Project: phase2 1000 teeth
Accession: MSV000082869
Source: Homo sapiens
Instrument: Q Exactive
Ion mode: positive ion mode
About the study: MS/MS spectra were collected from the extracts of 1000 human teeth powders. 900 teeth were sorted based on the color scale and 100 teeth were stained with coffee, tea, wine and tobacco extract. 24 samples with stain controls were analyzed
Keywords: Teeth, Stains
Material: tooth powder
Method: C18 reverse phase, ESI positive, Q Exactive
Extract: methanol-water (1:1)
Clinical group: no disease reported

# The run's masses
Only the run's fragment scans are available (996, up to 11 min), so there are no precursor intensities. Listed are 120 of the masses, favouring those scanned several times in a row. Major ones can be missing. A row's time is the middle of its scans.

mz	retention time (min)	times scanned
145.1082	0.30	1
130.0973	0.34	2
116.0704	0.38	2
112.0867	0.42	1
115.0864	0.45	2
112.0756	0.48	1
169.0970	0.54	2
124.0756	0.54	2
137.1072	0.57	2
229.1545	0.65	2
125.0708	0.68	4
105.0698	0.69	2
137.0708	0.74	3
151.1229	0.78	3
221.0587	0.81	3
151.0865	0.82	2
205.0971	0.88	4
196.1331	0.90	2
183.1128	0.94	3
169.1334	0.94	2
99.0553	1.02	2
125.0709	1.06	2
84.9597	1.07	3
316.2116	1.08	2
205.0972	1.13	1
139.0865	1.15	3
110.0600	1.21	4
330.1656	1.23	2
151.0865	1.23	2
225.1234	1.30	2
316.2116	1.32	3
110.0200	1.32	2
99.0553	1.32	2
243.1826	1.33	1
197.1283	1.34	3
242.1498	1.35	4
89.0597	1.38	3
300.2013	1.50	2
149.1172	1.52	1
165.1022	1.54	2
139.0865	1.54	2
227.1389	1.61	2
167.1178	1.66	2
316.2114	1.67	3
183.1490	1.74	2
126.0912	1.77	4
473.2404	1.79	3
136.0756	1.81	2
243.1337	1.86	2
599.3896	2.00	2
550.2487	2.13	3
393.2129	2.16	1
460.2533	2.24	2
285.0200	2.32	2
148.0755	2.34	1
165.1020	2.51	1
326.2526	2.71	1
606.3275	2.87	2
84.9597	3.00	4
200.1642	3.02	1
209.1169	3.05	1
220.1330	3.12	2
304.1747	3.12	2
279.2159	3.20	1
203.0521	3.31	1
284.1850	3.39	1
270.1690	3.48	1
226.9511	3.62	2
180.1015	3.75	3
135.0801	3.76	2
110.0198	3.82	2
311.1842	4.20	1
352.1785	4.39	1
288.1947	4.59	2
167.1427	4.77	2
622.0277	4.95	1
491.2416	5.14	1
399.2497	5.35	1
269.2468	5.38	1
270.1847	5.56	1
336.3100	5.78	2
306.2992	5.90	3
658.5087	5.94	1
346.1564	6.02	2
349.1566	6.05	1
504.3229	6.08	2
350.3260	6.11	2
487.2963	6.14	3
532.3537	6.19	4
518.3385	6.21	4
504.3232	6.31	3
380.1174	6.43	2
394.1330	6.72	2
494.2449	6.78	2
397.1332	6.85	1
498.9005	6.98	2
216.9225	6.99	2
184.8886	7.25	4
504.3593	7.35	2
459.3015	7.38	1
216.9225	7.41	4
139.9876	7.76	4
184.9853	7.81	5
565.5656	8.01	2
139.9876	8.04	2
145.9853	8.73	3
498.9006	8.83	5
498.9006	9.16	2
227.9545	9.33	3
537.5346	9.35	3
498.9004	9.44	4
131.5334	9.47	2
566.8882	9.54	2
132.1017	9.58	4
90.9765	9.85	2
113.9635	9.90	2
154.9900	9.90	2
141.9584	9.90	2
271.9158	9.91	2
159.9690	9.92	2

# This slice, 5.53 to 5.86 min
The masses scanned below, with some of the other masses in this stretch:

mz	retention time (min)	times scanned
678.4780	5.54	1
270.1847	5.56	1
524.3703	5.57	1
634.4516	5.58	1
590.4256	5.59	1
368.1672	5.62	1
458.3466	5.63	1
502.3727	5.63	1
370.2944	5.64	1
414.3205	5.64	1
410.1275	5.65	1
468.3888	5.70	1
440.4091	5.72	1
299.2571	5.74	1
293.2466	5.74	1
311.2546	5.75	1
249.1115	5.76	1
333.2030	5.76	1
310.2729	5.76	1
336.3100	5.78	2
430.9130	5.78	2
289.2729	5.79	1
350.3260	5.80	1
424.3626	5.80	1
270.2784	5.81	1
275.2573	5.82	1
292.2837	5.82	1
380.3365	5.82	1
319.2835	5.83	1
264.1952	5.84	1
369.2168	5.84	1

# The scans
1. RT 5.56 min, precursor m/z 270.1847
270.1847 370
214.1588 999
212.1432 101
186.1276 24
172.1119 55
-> C18H24NO+; most likely C18H23NO as [M+H]+. No structure assigned. Class: Indoles and derivatives.
Peaks: 172.1119 = C12H14N+ (C6H10O lost); 212.1432 = C15H18N+ (C3H6O lost); 214.1588 = C15H20N+ (C3H4O lost); 270.1847 = C18H24NO+ precursor

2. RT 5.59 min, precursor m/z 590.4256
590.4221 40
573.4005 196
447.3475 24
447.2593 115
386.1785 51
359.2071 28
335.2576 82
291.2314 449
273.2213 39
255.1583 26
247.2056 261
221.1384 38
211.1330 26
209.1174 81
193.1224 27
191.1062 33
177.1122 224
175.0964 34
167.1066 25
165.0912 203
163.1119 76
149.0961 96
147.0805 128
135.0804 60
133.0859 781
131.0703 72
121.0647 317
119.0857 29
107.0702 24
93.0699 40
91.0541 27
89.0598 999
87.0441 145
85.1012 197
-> [M+NH4]+ of C31H56O9; a weak lead is CCCCCCCCCc1ccc(OCCOCCOCCOCCOCCOCCOCCOCCO)cc1 or something close to it. Class: Phenol ethers.
Candidates for C31H56O9 [M+NH4]+, with the chance of each: CCCCCCCCCc1ccc(OCCOCCOCCOCCOCCOCCOCCOCCO)cc1: 0.30; CCCCCCC(C)(C)c1ccc(OCCOCCOCCOCCOCCOCCOCCOCCO)cc1: 0.20; none of these: 0.50
Peaks: 85.1012 = C6H13+; 87.0441 = C4H7O2+; 93.0699 = C7H9+; 121.0647 = C8H9O+; 131.0703 = C6H11O3+; 135.0804 = C9H11O+; 147.0805 = C10H11O+; 149.0961 = C10H13O+; 163.1119 = C11H15O+; 165.0912 = C10H13O2+; 209.1174 = C12H17O3+; 247.2056 = C17H27O+; 291.2314 = C19H31O2+; 447.2593 = C22H39O9+; 573.4005 = C31H57O9+ (NH3 lost); 590.4221 = C31H60NO9+ precursor

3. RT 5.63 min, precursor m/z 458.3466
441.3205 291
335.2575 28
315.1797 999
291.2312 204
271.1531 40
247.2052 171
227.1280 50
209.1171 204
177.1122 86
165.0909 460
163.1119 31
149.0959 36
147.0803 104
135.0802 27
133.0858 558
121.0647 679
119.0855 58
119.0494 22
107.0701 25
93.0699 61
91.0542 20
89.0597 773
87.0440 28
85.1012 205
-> C25H48NO6+; most likely C25H44O6 as [M+NH4]+. No structure assigned. Class: Benzene and substituted derivatives.
Candidates for C25H44O6 [M+NH4]+, with the chance of each: CCCCCCC(C)(C)c1ccc(OCCOCCOCCOCCOCCO)cc1: 0.28; CCCCCCCCCc1ccc(OCCOCCOCCOCCOCCO)cc1: 0.14; none of these: 0.58
Peaks: 85.1012 = C6H13+; 93.0699 = C7H9+; 119.0855 = C9H11+; 121.0647 = C8H9O+; 147.0803 = C10H11O+; 165.0909 = C10H13O2+; 209.1171 = C12H17O3+; 227.1280 = C12H19O4+; 247.2052 = C17H27O+; 315.1797 = C16H27O6+; 441.3205 = C25H45O6+ (NH3 lost)

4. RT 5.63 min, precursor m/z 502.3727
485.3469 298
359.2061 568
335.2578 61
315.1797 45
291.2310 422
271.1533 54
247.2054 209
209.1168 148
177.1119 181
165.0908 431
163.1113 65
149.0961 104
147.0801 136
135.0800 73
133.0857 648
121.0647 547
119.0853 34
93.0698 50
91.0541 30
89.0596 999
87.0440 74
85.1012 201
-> C27H52NO7+; most likely C27H48O7 as [M+NH4]+. No structure assigned. Class: Benzene and substituted derivatives.
Candidates for C27H48O7 [M+NH4]+, with the chance of each: CCCCCCC(C)(C)c1ccc(OCCOCCOCCOCCOCCOCCO)cc1: 0.21; CCCCCCCCCc1ccc(OCCOCCOCCOCCOCCOCCO)cc1: 0.14; none of these: 0.65
Peaks: 85.1012 = C6H13+; 87.0440 = C4H7O2+; 93.0698 = C7H9+; 121.0647 = C8H9O+; 135.0800 = C9H11O+; 147.0801 = C10H11O+; 149.0961 = C10H13O+; 163.1113 = C11H15O+; 165.0908 = C10H13O2+; 209.1168 = C12H17O3+; 247.2054 = C17H27O+; 271.1533 = C14H23O5+; 315.1797 = C16H27O6+; 359.2061 = C18H31O7+; 485.3469 = C27H49O7+ (NH3 lost)

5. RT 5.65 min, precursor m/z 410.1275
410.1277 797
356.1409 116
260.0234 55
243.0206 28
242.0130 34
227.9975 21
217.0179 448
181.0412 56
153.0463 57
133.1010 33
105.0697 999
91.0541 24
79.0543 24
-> C21H26Cl2NO3+; most likely C21H25Cl2NO3 as [M+H]+. No structure assigned.
Peaks: 105.0697 = C8H9+; 153.0463 = C9H10Cl+; 181.0412 = C10H10ClO+; 217.0179 = C10H11Cl2O+; 260.0234 = C11H12Cl2NO2+; 356.1409 = C21H23ClNO2+; 410.1277 = C21H26Cl2NO3+ precursor

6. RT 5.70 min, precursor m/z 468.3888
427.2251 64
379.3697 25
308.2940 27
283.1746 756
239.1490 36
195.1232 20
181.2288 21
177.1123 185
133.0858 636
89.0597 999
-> C24H54NO7+; most likely C24H50O7 as [M+NH4]+. No structure assigned. Class: Organooxygen compounds.
Candidates for C24H50O7 [M+NH4]+, with the chance of each: Hexaethylene glycol monododecyl ether, CCCCCCCCCCCCOCCOCCOCCOCCOCCOCCO: 0.38; CCCCCCCCCCC(C)OCCOCCOCCOCCOCCOCCO (in silico): 0.05; none of these: 0.57
Peaks: 283.1746 = C12H27O7+

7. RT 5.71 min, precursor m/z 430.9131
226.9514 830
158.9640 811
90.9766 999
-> Likely salt cluster ion.

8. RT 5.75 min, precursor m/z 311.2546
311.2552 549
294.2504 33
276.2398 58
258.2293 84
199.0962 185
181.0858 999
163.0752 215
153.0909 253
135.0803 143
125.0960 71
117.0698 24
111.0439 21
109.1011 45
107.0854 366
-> Ion formula C17H36NaO3+; adduct and structure open. This ion alone may not settle the call.

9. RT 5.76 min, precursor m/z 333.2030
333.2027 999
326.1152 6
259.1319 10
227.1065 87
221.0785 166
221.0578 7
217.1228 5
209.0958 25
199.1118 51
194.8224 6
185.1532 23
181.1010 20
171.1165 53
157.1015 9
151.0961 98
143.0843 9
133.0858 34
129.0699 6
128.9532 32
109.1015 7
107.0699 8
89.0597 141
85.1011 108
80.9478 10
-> Tentative composition C18H30NaO4+. This ion alone may not settle the call.
Peaks: 85.1011 = C6H13+; 107.0699 = C4H11O3+; 151.0961 = C6H15O4+; 157.1015 = C12H13+; 171.1165 = C13H15+; 181.1010 = C14H13+; 185.1532 = C11H21O2+; 221.0785 = C10H14NaO4+; 333.2027 = C18H30NaO4+ precursor

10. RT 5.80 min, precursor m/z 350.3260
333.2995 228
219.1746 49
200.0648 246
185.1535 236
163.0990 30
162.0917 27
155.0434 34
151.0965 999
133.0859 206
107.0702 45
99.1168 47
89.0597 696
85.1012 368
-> [M+NH4]+ of C19H40O4; a weak lead is 2-[2-(2-tridecoxyethoxy)ethoxy]ethanol, CCCCCCCCCCCCCOCCOCCOCCO or something close to it. Class: Organooxygen compounds.
Peaks: 85.1012 = C6H13+; 99.1168 = C7H15+; 107.0702 = C4H11O3+; 151.0965 = C6H15O4+; 185.1535 = C11H21O2+; 333.2995 = C19H41O4+ (NH3 lost)

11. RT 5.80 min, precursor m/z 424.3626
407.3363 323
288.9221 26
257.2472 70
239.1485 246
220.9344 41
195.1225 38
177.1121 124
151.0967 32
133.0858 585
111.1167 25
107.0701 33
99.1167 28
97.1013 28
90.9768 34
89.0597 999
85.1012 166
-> Likely Laureth-5, CCCCCCCCCCCCOCCOCCOCCOCCOCCO or a close isomer (C22H46O6, [M+NH4]+). Class: Organooxygen compounds.
Peaks: 85.1012 = C6H13+; 239.1485 = C10H23O6+; 407.3363 = C22H47O6+ (NH3 lost)

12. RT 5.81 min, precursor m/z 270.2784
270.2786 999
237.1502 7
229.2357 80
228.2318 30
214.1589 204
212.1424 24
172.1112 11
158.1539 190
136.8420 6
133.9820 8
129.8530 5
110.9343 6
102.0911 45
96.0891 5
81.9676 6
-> Tentative composition C17H36NO+.

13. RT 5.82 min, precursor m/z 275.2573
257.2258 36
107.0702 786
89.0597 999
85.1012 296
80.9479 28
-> Likely 2-(2-dodecoxyethoxy)ethanol, CCCCCCCCCCCCOCCOCCO or a close isomer (C16H34O3, [M+H]+). Class: Organooxygen compounds.
Peaks: 85.1012 = C6H13+; 107.0702 = C4H11O3+

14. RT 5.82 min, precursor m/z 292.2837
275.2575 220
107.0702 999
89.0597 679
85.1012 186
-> Elutes with scan 13, and the two masses fit one molecule, C16H34O3, as [M+H]+ there and [M+NH4]+ here. [M+NH4]+ of C16H34O3; a weak lead is 2-(2-dodecoxyethoxy)ethanol, CCCCCCCCCCCCOCCOCCO or something close to it. Class: Organooxygen compounds.
Peaks: 85.1012 = C6H13+; 107.0702 = C4H11O3+; 275.2575 = C16H35O3+ (NH3 lost)

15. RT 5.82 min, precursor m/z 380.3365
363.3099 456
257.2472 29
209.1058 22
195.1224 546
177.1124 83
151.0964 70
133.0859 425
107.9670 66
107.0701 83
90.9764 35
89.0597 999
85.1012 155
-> Likely 3,6,9,12-Tetraoxatetracosan-1-ol, CCCCCCCCCCCCOCCOCCOCCOCCO or a close isomer (C20H42O5, [M+NH4]+). Class: Organooxygen compounds.
Peaks: 85.1012 = C6H13+; 107.0701 = C4H11O3+; 151.0964 = C6H15O4+; 195.1224 = C8H19O5+; 363.3099 = C20H43O5+ (NH3 lost)

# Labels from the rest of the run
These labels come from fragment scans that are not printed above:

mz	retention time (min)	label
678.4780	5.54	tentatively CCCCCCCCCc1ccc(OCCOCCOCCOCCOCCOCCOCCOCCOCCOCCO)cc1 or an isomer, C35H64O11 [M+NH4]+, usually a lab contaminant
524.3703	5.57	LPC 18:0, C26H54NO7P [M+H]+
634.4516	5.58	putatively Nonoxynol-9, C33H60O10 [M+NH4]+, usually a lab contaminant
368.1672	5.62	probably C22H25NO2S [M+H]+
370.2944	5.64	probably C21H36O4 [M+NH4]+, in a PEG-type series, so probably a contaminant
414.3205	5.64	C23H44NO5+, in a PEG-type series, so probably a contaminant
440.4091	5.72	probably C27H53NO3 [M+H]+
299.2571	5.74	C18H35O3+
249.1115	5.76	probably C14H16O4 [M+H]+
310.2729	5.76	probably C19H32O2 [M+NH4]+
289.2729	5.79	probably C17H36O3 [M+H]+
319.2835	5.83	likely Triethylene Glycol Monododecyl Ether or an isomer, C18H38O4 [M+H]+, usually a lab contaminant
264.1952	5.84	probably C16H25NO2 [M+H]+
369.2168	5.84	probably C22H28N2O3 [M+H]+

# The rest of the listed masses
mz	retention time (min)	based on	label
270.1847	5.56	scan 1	probably C18H23NO [M+H]+
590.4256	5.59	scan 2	tentatively CCCCCCCCCc1ccc(OCCOCCOCCOCCOCCOCCOCCOCCO)cc1 or an isomer, C31H56O9 [M+NH4]+, usually a lab contaminant
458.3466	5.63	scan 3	probably C25H44O6 [M+NH4]+, in a PEG-type series, so probably a contaminant
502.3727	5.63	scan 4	probably C27H48O7 [M+NH4]+, in a PEG-type series, so probably a contaminant
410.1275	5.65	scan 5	probably C21H25Cl2NO3 [M+H]+
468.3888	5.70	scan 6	probably C24H50O7 [M+NH4]+, in a PEG-type series, so probably a contaminant
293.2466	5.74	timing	probably [M+H]+ of the molecule that gives 310.2729 (C19H32O2)
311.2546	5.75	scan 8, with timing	probably [M+Na]+ of the molecule that gives 289.2729 (C17H36O3)
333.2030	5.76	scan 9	tentatively C18H30NaO4+
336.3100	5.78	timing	probably [M+NH4]+ of the molecule that gives 319.2835 (likely Triethylene Glycol Monododecyl Ether or an isomer), usually a lab contaminant
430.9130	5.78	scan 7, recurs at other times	probably a salt cluster ion (perhaps background, or a peak's tail)
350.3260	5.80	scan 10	tentatively 2-[2-(2-tridecoxyethoxy)ethoxy]ethanol or an isomer, C19H40O4 [M+NH4]+, usually a lab contaminant
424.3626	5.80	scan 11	likely Laureth-5 or an isomer, C22H46O6 [M+NH4]+, usually a lab contaminant
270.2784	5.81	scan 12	tentatively C17H36NO+
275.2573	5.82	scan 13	likely 2-(2-dodecoxyethoxy)ethanol or an isomer, C16H34O3 [M+H]+, usually a lab contaminant
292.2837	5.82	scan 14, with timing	probably [M+NH4]+ of the molecule that gives 275.2573 (likely 2-(2-dodecoxyethoxy)ethanol or an isomer), usually a lab contaminant
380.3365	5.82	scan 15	likely 3,6,9,12-Tetraoxatetracosan-1-ol or an isomer, C20H42O5 [M+NH4]+, usually a lab contaminant

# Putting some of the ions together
- At 5.76 min, 2 masses probably come from one molecule, C19H32O2: 310.2729 [M+NH4]+ and 293.2466 [M+H]+.
- At 5.79 min, 2 masses probably come from one molecule, C17H36O3: 289.2729 [M+H]+ and 311.2546 [M+Na]+.
- At 5.82 min, 2 masses probably come from one molecule, likely 2-(2-dodecoxyethoxy)ethanol or an isomer (C16H34O3), usually a lab contaminant: 275.2573 [M+H]+ and 292.2837 [M+NH4]+.
- At 5.83 min, 2 masses probably come from one molecule, likely Triethylene Glycol Monododecyl Ether or an isomer (C18H38O4), usually a lab contaminant: 319.2835 [M+H]+ and 336.3100 [M+NH4]+.